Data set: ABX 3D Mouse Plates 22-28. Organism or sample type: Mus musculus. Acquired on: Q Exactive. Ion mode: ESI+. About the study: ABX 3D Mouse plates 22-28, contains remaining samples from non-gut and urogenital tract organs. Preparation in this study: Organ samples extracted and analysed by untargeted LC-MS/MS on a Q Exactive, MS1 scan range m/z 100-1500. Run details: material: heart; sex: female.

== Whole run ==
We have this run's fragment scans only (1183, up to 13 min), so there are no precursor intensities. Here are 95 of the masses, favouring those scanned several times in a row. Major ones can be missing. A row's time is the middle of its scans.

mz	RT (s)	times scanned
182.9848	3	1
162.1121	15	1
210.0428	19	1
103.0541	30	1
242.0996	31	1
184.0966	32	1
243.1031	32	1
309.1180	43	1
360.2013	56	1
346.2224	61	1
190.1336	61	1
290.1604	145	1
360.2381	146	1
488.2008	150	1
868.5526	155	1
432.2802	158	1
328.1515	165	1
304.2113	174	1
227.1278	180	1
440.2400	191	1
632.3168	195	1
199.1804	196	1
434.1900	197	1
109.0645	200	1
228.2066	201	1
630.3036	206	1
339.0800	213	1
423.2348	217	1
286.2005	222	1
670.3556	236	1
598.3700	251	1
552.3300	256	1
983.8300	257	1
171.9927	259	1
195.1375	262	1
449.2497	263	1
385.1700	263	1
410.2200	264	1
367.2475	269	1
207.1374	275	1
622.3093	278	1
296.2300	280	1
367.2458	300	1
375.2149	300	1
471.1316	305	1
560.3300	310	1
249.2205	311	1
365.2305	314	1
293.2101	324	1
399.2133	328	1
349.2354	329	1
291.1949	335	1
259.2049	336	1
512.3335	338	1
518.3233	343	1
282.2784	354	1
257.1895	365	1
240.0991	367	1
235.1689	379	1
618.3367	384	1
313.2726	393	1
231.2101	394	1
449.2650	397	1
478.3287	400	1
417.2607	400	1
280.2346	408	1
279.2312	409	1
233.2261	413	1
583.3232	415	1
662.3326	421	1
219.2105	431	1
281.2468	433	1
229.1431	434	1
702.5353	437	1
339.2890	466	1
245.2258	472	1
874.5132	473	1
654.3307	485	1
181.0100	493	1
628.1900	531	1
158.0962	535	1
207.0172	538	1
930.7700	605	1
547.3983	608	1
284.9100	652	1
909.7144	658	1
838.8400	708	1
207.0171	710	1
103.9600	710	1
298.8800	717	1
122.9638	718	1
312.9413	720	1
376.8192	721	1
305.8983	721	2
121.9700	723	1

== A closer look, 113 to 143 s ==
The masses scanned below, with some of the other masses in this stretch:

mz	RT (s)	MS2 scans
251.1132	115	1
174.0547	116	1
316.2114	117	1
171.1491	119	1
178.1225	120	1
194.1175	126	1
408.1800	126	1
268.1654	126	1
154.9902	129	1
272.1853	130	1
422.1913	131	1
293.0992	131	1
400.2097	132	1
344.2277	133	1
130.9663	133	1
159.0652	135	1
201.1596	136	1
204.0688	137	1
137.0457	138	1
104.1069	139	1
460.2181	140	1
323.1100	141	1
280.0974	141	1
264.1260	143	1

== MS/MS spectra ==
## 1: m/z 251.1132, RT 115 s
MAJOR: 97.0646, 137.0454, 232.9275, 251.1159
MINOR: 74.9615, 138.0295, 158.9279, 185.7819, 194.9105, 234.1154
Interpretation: Ion C11H15N4O3+, likely [M+H]+ of C11H14N4O3; structure open. Confidence 0.73.
Fragment ions: 97.0646 = C6H9O+ | 137.0454 = C5H5N4O+ | 138.0295 = C5H4N3O2+ | 251.1159 = precursor

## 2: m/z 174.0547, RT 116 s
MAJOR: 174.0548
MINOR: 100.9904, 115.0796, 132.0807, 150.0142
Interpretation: Ion formula probably C10H8NO2+.

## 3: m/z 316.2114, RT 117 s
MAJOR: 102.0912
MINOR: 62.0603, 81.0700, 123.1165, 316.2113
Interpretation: Ion C16H30NO5+, likely [M+H]+ of C16H29NO5; structure open. Confidence 0.90. Class: Fatty Acyls.
Chance of each structure for C16H29NO5 [M+H]+: COC(=O)CCC(=O)OCCN1C(C)(C)CC(O)CC1(C)C, p=0.11 | CC1(C)CC(OC(=O)CCCC(=O)O)CC(C)(C)N1CCO (in silico), p=0.03 | COC(=O)CCC(=O)OC1CC(C)(C)N(CCO)C(C)(C)C1 (in silico), p=0.03 | not listed, p=0.83
Fragment ions: 81.0700 = C6H9+ | 102.0912 = C5H12NO+ | 123.1165 = C9H15+ | 316.2113 = precursor

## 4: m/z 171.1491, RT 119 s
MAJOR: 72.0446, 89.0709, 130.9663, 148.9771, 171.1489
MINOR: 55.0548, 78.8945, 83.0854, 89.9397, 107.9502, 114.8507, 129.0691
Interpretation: Tentatively 3-Cyclohexyl-1,1-dimethylurea, CN(C)C(=O)NC1CCCCC1 (C9H18N2O, [M+H]+). Confidence 0.59.
Chance of each structure for C9H18N2O [M+H]+: 3-Cyclohexyl-1,1-dimethylurea, CN(C)C(=O)NC1CCCCC1, p=0.59 | not listed, p=0.41
Fragment ions: 72.0446 = C3H6NO+ (C6H13N lost) | 83.0854 = C6H11+ (C3H8N2O lost) | 89.0709 = C3H9N2O+ (C6H10 lost) | 171.1489 = precursor

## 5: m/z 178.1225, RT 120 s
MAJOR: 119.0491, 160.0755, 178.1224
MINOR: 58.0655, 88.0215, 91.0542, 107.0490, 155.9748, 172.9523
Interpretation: Composition C11H16NO+; not identified further. A better scan would help confirm this.

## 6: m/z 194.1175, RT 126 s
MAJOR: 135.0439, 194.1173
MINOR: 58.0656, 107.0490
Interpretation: Tentatively (4-carboxyphenyl)methyl-trimethylazanium, C[N+](C)(C)Cc1ccc(C(=O)O)cc1 (C11H16NO2, [M]+). Confidence 0.58.
Chance of each structure for C11H16NO2 [M]+: (4-carboxyphenyl)methyl-trimethylazanium, C[N+](C)(C)Cc1ccc(C(=O)O)cc1, p=0.58 | (3-carboxyphenyl)methyl-trimethylazanium, C[N+](C)(C)Cc1cccc(C(=O)O)c1, p=0.06 | not listed, p=0.36
Fragment ions: 58.0656 = C3H8N+ | 107.0490 = C7H7O+ (C4H9NO lost) | 135.0439 = C8H7O2+ (C3H9N lost) | 194.1173 = precursor

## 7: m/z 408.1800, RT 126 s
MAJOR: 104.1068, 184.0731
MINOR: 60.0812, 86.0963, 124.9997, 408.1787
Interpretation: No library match. Candidate ion formulas, none certain: C24H26NO5+ 0.89; C19H31NNaO5S+ 0.09. The first would be C24H25NO5 as [M+H]+. Assuming C24H26NO5+: peaks explained: 104.1068 C5H14NO+, 86.0963 C5H12N+.

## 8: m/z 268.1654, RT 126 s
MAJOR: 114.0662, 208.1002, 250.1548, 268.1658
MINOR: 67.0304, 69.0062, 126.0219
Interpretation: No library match. No formula scored well. Precursor loses H2O to 250.1548. Small ions: 114.0662 C4H8N3O+.

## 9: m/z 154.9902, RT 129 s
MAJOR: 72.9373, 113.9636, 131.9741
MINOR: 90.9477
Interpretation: Reads as inorganic or metal-containing ion. Confidence 0.80.

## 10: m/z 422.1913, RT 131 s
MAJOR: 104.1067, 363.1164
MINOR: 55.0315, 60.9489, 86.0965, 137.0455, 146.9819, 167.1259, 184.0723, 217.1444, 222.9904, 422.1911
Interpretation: A weak lead: LPC 8:0;O, C16H34NO8P, [M+Na]+. Confidence 0.81.
Fragment ions: 86.0965 = C5H12N+ | 104.1067 = C5H14NO+ | 146.9819 = C2H5NaO4P+ | 363.1164 = C13H25NaO8P+ (C3H9N lost) | 422.1911 = precursor

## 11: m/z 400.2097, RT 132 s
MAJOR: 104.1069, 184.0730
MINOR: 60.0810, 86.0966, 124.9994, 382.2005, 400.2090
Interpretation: Elutes with scan 10, and together they fit one molecule, C16H34NO8P, as [M+Na]+ there and [M+H]+ here. A weak lead: LPC 8:0;O, C16H34NO8P, [M+H]+. Confidence 0.62.
Fragment ions: 86.0966 = C5H12N+ | 104.1069 = C5H14NO+ | 124.9994 = C2H6O4P+ | 184.0730 = C5H15NO4P+ | 400.2090 = precursor

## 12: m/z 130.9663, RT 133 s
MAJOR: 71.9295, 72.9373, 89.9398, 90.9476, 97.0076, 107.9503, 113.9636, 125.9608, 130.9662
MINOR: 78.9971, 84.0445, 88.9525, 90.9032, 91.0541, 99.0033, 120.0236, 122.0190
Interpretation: Probably not a sample metabolite as such: iron adduct ion, FeC2H5NO2+. Confidence 0.97.

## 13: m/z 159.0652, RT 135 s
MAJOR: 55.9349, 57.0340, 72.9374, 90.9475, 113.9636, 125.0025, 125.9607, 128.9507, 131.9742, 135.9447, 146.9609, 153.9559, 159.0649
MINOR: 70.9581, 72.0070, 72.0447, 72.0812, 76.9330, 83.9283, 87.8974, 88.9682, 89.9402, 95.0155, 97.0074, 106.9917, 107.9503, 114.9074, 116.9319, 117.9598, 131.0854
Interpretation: Ion formula probably C7H11O4+. A better scan would help confirm this. Much of the strong signal is not assigned to this ion.

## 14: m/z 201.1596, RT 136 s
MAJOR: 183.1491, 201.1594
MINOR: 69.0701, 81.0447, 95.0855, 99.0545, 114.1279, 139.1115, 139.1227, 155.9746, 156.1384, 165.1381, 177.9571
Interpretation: Ion C10H21N2O2+, likely [M+H]+ of C10H20N2O2; structure open. Confidence 0.85.
Fragment ions: 69.0701 = C5H9+ | 81.0447 = C4H5N2+ | 95.0855 = C7H11+ | 99.0545 = C4H7N2O+ | 114.1279 = C7H16N+ (C3H5NO2 lost) | 139.1115 = C9H15O+ (CH6N2O lost) | 139.1227 = C8H15N2+ (C2H6O2 lost) | 156.1384 = C9H18NO+ (CH3NO lost) | 165.1381 = C10H17N2+ (2 H2O lost) | 183.1491 = C10H19N2O+ (H2O lost) | 201.1594 = precursor

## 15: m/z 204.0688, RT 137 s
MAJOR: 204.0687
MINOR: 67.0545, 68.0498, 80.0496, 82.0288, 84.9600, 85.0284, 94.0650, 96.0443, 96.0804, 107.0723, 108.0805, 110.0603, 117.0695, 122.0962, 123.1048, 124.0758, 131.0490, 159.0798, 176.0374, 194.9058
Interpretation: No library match. Candidate ion formulas, none certain: C8H14NO3S+ 0.77. Assuming C8H14NO3S+: assigned ions: 176.0374 C6H10NO3S+, 122.0962 C8H12N+, 108.0805 C7H10N+, 96.0804 C6H10N+, 96.0443 C5H6NO+, 94.0650 C6H8N+, 85.0284 C4H5O2+, 67.0545 C5H7+. Precursor loses C2H4 to 176.0374.

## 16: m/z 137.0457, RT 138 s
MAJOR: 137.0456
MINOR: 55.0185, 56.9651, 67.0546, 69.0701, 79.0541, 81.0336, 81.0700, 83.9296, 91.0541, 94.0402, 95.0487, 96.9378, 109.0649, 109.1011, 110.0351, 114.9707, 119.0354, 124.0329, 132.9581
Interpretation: Ion formula probably C5H5N4O+. The call may need more than this one scan.

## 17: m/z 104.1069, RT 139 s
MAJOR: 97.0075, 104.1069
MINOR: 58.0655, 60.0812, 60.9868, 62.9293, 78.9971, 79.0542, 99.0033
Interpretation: Composition C5H14NO+; not identified further.

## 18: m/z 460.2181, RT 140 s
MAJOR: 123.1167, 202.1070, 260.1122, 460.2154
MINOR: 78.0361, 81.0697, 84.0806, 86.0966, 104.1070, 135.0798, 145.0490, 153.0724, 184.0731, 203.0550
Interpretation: Ion formula probably C21H34NO10+. Confidence 0.58.
Chance of each structure for C21H33NO10 [M+H]+: CC1(C)CC(OC(=O)CCC(=O)O)CC(C)(C)N1CCOC(=O)CCC(=O)OCC(=O)O (in silico), p=0.11 | not listed, p=0.89
Fragment ions: 81.0697 = C6H9+ | 84.0806 = C5H10N+ | 86.0966 = C5H12N+ | 104.1070 = C5H14NO+ | 123.1167 = C9H15+ | 135.0798 = C9H11O+ | 145.0490 = C6H9O4+ | 202.1070 = C9H16NO4+ | 203.0550 = C8H11O6+ | 260.1122 = C11H18NO6+ | 460.2154 = precursor

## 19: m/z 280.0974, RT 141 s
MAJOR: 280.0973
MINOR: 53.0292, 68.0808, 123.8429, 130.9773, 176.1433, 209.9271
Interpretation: Ion formula probably C12H19NNaO3S+. Confidence 0.58.
Fragment ions: 130.9773 = C2H4NaO3S+ | 176.1433 = C12H18N+ | 280.0973 = precursor

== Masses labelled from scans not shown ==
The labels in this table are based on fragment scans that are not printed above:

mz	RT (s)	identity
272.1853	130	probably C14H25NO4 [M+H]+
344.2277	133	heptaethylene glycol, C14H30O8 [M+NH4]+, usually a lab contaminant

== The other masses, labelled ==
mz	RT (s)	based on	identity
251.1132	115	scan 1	probably C11H14N4O3 [M+H]+
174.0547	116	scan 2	tentatively C10H8NO2+
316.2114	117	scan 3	probably C16H29NO5 [M+H]+
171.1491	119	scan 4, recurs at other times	tentatively 3-Cyclohexyl-1,1-dimethylurea, C9H18N2O [M+H]+ (perhaps background, or a peak's tail)
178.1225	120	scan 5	probably C11H16NO+
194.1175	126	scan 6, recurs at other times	tentatively (4-carboxyphenyl)methyl-trimethylazanium, C11H16NO2 [M]+, usually a lab contaminant (perhaps background, or a peak's tail)
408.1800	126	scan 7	not assigned
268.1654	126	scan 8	not assigned
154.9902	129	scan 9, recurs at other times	probably an inorganic or metal-containing ion (perhaps background, or a peak's tail)
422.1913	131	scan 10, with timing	probably [M+Na]+ of the molecule that gives 400.2097 (tentatively LPC 8:0;O)
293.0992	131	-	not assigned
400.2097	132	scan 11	tentatively LPC 8:0;O, C16H34NO8P [M+H]+
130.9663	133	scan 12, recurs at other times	probably an iron adduct ion (perhaps background, or a peak's tail)
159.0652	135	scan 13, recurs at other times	tentatively C7H11O4+ (the spectrum may be mixed) (perhaps background, or a peak's tail)
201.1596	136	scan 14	probably C10H20N2O2 [M+H]+
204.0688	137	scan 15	not assigned
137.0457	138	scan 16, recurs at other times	tentatively C5H5N4O+ (perhaps background, or a peak's tail)
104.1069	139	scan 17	probably C5H14NO+
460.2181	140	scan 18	tentatively C21H34NO10+
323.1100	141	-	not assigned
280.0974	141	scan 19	tentatively C12H19NNaO3S+
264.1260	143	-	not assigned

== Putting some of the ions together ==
- At 132 s, 2 masses probably come from one molecule, tentatively LPC 8:0;O (C16H34NO8P): 400.2097 [M+H]+ and 422.1913 [M+Na]+.